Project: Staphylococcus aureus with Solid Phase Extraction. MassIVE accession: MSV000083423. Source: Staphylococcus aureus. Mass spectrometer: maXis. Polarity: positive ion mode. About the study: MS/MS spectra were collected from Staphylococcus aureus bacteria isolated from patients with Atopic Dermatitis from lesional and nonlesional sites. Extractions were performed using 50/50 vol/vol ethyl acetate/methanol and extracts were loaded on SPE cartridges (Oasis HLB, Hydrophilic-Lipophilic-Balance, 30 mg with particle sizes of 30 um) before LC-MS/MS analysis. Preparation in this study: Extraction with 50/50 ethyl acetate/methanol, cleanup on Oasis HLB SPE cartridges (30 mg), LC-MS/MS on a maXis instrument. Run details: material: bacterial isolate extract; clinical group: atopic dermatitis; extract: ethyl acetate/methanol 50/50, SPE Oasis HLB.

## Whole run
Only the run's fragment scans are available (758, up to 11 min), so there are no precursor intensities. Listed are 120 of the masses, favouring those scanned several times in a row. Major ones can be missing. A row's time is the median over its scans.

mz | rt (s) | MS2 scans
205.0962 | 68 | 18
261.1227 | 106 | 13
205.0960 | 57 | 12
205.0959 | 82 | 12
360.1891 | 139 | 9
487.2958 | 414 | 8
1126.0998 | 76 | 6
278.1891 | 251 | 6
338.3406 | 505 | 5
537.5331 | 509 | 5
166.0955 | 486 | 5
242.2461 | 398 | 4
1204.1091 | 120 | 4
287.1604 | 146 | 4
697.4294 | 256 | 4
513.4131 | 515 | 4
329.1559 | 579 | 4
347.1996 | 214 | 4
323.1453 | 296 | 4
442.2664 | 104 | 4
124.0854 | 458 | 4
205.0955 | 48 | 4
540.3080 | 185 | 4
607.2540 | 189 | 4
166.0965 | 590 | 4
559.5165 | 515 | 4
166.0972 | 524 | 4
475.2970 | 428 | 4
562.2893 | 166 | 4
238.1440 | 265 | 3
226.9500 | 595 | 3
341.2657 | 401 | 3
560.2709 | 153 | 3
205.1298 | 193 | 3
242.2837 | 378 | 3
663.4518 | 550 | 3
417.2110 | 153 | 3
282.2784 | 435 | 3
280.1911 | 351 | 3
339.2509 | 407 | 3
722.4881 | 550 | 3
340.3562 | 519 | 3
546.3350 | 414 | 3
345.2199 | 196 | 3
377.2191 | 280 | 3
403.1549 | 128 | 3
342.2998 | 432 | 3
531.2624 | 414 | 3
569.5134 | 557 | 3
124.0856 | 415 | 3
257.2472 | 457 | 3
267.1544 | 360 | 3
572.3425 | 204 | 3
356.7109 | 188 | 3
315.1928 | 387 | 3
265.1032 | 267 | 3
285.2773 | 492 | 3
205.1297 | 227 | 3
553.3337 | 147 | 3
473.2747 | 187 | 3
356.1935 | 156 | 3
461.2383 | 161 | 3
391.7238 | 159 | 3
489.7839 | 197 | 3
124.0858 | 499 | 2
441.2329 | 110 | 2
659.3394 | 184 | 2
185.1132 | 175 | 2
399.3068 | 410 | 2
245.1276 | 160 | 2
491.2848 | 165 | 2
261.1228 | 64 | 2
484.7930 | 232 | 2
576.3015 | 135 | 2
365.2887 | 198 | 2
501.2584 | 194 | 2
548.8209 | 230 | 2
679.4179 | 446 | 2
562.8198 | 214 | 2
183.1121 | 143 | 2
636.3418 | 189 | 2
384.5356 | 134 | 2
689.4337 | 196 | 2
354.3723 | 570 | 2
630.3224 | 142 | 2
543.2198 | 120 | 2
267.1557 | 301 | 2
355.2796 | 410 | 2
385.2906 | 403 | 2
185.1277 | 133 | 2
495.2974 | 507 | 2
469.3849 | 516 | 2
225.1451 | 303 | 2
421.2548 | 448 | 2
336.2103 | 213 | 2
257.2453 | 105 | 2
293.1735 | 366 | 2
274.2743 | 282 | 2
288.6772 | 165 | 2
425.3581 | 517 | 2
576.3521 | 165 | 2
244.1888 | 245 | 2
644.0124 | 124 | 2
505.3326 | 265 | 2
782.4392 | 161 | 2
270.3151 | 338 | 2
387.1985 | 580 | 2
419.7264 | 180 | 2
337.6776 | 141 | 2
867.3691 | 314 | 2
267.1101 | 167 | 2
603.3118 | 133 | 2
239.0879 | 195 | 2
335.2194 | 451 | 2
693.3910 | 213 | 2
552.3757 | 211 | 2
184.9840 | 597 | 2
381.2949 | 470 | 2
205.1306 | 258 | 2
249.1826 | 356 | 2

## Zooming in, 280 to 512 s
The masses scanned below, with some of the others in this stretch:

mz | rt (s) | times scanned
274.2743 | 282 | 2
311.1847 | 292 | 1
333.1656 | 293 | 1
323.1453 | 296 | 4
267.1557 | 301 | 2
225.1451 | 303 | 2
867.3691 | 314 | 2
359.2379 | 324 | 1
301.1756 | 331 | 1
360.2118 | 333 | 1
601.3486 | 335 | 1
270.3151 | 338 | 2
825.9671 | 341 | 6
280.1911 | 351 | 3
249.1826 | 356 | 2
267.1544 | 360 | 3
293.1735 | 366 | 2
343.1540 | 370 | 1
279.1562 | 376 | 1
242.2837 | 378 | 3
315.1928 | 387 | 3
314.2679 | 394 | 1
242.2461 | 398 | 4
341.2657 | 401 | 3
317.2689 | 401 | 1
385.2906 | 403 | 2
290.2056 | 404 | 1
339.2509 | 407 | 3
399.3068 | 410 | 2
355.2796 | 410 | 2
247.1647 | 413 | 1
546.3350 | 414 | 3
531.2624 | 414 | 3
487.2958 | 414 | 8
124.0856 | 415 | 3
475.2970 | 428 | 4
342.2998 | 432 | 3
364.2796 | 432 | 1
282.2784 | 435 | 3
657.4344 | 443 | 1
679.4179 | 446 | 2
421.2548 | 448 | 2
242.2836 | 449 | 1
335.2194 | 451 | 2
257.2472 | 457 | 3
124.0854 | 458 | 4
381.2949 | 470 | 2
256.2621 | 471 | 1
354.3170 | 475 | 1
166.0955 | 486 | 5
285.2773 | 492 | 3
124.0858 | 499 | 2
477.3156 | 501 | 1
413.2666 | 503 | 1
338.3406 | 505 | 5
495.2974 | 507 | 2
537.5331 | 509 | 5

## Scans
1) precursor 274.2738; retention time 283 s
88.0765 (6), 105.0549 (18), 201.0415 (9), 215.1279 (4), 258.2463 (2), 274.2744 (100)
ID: Tentative composition C16H36NO2+.

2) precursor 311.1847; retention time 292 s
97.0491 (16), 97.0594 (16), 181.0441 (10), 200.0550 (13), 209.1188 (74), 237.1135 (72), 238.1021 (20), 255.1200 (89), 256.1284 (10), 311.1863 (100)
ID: Likely formula C17H26O5 ([M+H]+, ion C17H27O5+).
Fragment ions: 311.1863: C17H27O5+ precursor; 255.1200: C13H19O5+ loss of C4H8; 237.1135: C13H17O4+ loss of C4H10O; 209.1188: C12H17O3+

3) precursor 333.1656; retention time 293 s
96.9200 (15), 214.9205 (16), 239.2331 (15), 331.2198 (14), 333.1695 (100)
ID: Comes out with scan 2, and together they fit one molecule, C17H26O5, as [M+H]+ there and [M+Na]+ here. That would make the ion C17H26NaO5+.

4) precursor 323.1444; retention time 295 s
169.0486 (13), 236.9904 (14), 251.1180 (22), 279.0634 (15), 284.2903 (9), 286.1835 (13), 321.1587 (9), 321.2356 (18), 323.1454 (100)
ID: Tentative composition C15H24NaO6+. A better scan would help confirm this.

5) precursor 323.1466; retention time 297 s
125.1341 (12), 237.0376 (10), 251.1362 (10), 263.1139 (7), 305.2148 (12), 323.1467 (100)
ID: Tentative composition C15H24NaO6+. A better scan would help confirm this.

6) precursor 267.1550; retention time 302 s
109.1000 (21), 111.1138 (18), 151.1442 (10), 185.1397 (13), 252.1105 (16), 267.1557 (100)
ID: Tentative composition C13H24NaO4+.

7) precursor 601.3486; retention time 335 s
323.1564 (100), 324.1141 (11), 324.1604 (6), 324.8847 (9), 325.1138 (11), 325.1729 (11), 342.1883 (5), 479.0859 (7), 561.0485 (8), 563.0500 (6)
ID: Tentative formulas, best first: C31H54O9P+ 0.14.

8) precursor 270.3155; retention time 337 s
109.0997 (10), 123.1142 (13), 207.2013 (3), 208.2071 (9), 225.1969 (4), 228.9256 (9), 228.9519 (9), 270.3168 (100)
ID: Tentative composition C18H40N+.

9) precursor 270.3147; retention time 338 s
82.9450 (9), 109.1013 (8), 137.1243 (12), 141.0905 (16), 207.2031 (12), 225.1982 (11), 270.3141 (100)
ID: Tentative composition C18H40N+.

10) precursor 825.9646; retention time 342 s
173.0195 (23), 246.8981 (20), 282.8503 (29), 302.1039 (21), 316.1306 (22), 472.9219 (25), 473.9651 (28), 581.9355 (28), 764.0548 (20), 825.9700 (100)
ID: No annotation.

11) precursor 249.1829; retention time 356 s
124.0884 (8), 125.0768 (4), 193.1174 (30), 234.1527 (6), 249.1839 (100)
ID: Tentative composition C16H25O2+. A better scan would help confirm this.

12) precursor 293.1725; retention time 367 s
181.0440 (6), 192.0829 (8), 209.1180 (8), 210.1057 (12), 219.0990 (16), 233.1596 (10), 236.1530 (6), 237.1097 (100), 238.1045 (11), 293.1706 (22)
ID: Tentative composition C17H25O4+. A better scan would help confirm this.
Fragment ions: 293.1706: C17H25O4+ precursor; 237.1097: C13H17O4+ loss of C4H8; 219.0990: C13H15O3+ loss of C4H10O; 209.1180: C12H17O3+ loss of C5H8O

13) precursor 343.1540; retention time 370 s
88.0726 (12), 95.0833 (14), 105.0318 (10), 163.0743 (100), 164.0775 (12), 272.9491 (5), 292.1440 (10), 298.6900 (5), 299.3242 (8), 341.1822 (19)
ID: Likely Di(propylene glycol) dibenzoate, CC(COCC(C)OC(=O)c1ccccc1)OC(=O)c1ccccc1 (C20H22O5, [M+H]+).
Possible structures for C20H22O5 [M+H]+ (probability): Di(propylene glycol) dibenzoate, CC(COCC(C)OC(=O)c1ccccc1)OC(=O)c1ccccc1 84%; 2-(2-benzoyloxypropoxy)propyl benzoate, CC(COC(=O)c1ccccc1)OCC(C)OC(=O)c1ccccc1 6%; not listed 10%
Fragment ions: 163.0743: C10H11O2+; 105.0318: C7H5O+ benzoyl

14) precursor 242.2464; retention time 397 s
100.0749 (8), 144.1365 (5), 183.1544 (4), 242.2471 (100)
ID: Likely formula C15H31NO ([M+H]+, ion C15H32NO+). A better scan would help confirm this.
Fragment ions: 242.2471: C15H32NO+ precursor; 144.1365: C8H18NO+ loss of C7H14; 100.0749: C5H10NO+

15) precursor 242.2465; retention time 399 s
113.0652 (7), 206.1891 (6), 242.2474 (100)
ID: Tentative composition C15H32NO+. A better scan would help confirm this.

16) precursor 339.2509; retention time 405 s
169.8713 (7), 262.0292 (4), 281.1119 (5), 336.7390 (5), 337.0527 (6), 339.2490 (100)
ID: Tentative composition C18H36NaO4+. This ion alone may not settle the call.

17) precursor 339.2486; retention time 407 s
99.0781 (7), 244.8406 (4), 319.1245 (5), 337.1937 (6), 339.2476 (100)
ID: The ion is C18H36NaO4+. This ion alone may not settle the call.

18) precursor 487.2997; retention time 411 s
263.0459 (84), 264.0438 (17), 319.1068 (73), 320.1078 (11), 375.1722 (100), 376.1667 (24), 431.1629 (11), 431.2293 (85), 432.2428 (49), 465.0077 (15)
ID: Tentatively CC(C)(C)c1cc2c(c(C(C)(C)C)c1)OP(=O)(O)Oc1c(cc(C(C)(C)C)cc1C(C)(C)C)C2 (C29H43O4P, [M+H]+). Class: Organic phosphoric acids and derivatives.
Possible structures for C29H43O4P [M+H]+ (probability): CC(C)(C)c1cc2c(c(C(C)(C)C)c1)OP(=O)(O)Oc1c(cc(C(C)(C)C)cc1C(C)(C)C)C2 54%; COP1(=O)Oc2c(cc(C(C)(C)C)cc2C(C)(C)C)-c2cc(C(C)(C)C)cc(C(C)(C)C)c2O1 3%; CC(C)(C)c1cc(C(C)(C)C)c2cc1Cc1cc(c(C(C)(C)C)cc1C(C)(C)C)OP(=O)(O)O2 3%; not listed 40%
Fragment ions: 431.2293: C25H36O4P+ loss of C4H8; 375.1722: C21H28O4P+; 319.1068: C17H20O4P+

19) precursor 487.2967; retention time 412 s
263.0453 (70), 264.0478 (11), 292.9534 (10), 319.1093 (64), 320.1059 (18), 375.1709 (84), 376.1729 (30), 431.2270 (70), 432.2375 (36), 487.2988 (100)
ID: Tentatively CC(C)(C)c1cc2c(c(C(C)(C)C)c1)OP(=O)(O)Oc1c(cc(C(C)(C)C)cc1C(C)(C)C)C2 (C29H43O4P, [M+H]+). A better scan would help confirm this.
Possible structures for C29H43O4P [M+H]+ (probability): CC(C)(C)c1cc2c(c(C(C)(C)C)c1)OP(=O)(O)Oc1c(cc(C(C)(C)C)cc1C(C)(C)C)C2 53%; not listed 47%
Fragment ions: 487.2988: C29H44O4P+ precursor; 375.1709: C21H28O4P+; 319.1093: C17H20O4P+

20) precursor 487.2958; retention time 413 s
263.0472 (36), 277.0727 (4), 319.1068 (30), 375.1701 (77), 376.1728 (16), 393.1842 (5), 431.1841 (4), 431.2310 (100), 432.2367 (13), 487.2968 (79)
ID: Tentatively CC(C)(C)c1cc2c(c(C(C)(C)C)c1)OP(=O)(O)Oc1c(cc(C(C)(C)C)cc1C(C)(C)C)C2 (C29H43O4P, [M+H]+). Class: Organic phosphoric acids and derivatives.
Possible structures for C29H43O4P [M+H]+ (probability): CC(C)(C)c1cc2c(c(C(C)(C)C)c1)OP(=O)(O)Oc1c(cc(C(C)(C)C)cc1C(C)(C)C)C2 55%; COP1(=O)Oc2c(cc(C(C)(C)C)cc2C(C)(C)C)-c2cc(C(C)(C)C)cc(C(C)(C)C)c2O1 3%; CC(C)(C)c1cc(C(C)(C)C)c2cc1Cc1cc(c(C(C)(C)C)cc1C(C)(C)C)OP(=O)(O)O2 3%; not listed 39%
Fragment ions: 487.2968: C29H44O4P+ precursor; 431.2310: C25H36O4P+ loss of C4H8; 375.1701: C21H28O4P+; 319.1068: C17H20O4P+

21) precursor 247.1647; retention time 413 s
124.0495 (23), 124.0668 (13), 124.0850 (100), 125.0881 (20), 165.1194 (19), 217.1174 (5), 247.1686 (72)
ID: Tentative composition C12H19N6+. A better scan would help confirm this.
Fragment ions: 217.1174: C10H13N6+ loss of C2H6; 124.0850: C6H10N3+

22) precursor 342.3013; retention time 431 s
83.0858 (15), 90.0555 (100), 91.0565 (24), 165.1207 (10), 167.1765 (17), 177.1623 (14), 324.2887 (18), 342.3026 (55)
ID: Likely formula C20H39NO3 ([M+H]+, ion C20H40NO3+). Class: Carboxylic acids and derivatives.
Fragment ions: 342.3026: C20H40NO3+ precursor; 324.2887: C20H38NO2+ loss of H2O; 177.1623: C13H21+; 90.0555: C3H8NO2+; 83.0858: C6H11+

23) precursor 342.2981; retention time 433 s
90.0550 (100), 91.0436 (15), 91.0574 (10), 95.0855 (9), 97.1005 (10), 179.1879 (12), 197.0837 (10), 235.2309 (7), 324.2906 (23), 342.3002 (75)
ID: Likely formula C20H39NO3 ([M+H]+, ion C20H40NO3+). Class: Carboxylic acids and derivatives.
Fragment ions: 342.3002: C20H40NO3+ precursor; 324.2906: C20H38NO2+ loss of H2O; 97.1005: C7H13+; 95.0855: C7H11+; 90.0550: C3H8NO2+

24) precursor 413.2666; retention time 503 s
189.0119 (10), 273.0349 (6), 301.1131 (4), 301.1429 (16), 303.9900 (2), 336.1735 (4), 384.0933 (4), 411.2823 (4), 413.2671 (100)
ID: Tentatively Dioctyl Phthalate, CCCCCCCCOC(=O)c1ccccc1C(=O)OCCCCCCCC or a related isomer (C24H38O4, [M+Na]+).

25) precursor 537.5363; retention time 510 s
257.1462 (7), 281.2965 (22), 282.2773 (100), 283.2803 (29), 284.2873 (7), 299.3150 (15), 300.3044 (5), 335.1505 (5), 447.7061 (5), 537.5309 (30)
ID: Likely formula C34H68N2O2 ([M+H]+, ion C34H69N2O2+).
Possible structures for C34H68N2O2 [M+H]+ (probability): N-[2-(hexadecanoylamino)ethyl]hexadecanamide, CCCCCCCCCCCCCCCC(=O)NCCNC(=O)CCCCCCCCCCCCCCC 50%; not listed 50%
Fragment ions: 537.5309: C34H69N2O2+ precursor; 282.2773: C18H36NO+; 281.2965: C18H37N2+

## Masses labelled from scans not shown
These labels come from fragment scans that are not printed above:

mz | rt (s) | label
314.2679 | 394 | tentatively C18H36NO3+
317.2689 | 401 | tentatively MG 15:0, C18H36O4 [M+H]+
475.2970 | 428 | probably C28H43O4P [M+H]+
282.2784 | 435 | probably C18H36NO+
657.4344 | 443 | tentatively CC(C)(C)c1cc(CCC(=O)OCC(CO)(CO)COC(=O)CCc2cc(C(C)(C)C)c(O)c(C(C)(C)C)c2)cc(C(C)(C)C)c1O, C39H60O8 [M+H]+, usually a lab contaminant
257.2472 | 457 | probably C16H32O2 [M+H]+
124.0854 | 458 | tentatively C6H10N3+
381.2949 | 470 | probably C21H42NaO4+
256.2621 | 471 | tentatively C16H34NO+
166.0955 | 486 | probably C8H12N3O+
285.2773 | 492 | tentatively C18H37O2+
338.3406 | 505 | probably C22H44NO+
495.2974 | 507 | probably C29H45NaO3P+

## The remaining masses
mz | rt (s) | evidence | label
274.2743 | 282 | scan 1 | tentatively C16H36NO2+
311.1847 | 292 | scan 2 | probably C17H26O5 [M+H]+
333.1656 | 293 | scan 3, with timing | probably [M+Na]+ of the molecule that gives 311.1847 (C17H26O5)
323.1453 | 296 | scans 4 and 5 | tentatively C15H24NaO6+
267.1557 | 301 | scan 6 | tentatively C13H24NaO4+
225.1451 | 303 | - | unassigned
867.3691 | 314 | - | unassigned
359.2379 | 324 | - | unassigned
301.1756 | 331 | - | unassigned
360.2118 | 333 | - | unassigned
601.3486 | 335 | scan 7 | unassigned
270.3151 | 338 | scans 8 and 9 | tentatively C18H40N+
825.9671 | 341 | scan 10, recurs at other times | unassigned (perhaps background, or a peak's tail)
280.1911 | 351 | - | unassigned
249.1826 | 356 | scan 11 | tentatively C16H25O2+
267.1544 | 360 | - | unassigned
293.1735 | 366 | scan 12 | tentatively C17H25O4+
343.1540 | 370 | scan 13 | likely Di(propylene glycol) dibenzoate, C20H22O5 [M+H]+, usually a lab contaminant
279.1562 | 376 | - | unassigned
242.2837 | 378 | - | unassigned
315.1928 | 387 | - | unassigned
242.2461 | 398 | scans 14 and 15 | probably C15H31NO [M+H]+
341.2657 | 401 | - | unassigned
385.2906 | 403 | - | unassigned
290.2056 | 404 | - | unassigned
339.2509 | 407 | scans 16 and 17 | tentatively C18H36NaO4+
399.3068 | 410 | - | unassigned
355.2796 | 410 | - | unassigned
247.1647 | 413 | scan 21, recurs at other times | tentatively C12H19N6+ (perhaps background, or a peak's tail)
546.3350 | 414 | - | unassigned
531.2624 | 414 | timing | probably [M+2Na-H]+ of the molecule that gives 487.2958 (C29H43O4P), usually a lab contaminant
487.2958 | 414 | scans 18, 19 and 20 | tentatively CC(C)(C)c1cc2c(c(C(C)(C)C)c1)OP(=O)(O)Oc1c(cc(C(C)(C)C)cc1C(C)(C)C)C2, C29H43O4P [M+H]+, usually a lab contaminant
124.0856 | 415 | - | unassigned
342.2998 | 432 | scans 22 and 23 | probably C20H39NO3 [M+H]+
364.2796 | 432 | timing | probably [M+Na]+ of the molecule that gives 342.2998 (C20H39NO3)
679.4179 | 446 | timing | probably [M+Na]+ of the molecule that gives 657.4344 (C39H60O8), usually a lab contaminant
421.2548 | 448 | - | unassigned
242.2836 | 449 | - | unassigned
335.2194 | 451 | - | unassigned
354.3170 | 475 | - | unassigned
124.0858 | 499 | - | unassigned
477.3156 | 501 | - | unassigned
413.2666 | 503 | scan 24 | tentatively Dioctyl Phthalate or an isomer, C24H38O4 [M+Na]+, usually a lab contaminant
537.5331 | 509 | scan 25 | probably C34H68N2O2 [M+H]+

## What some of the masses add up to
- At 292 s, 2 masses probably come from one molecule, C17H26O5: 311.1847 [M+H]+ and 333.1656 [M+Na]+.
- At 414 s, 2 masses probably come from one molecule, tentatively CC(C)(C)c1cc2c(c(C(C)(C)C)c1)OP(=O)(O)Oc1c(cc(C(C)(C)C)cc1C(C)(C)C)C2 (C29H43O4P), usually a lab contaminant: 487.2958 [M+H]+ and 531.2624 [M+2Na-H]+.
- At 432 s, 2 masses probably come from one molecule, C20H39NO3: 342.2998 [M+H]+ and 364.2796 [M+Na]+.
- At 443 s, 2 masses probably come from one molecule, tentatively CC(C)(C)c1cc(CCC(=O)OCC(CO)(CO)COC(=O)CCc2cc(C(C)(C)C)c(O)c(C(C)(C)C)c2)cc(C(C)(C)C)c1O (C39H60O8), usually a lab contaminant: 657.4344 [M+H]+ and 679.4179 [M+Na]+.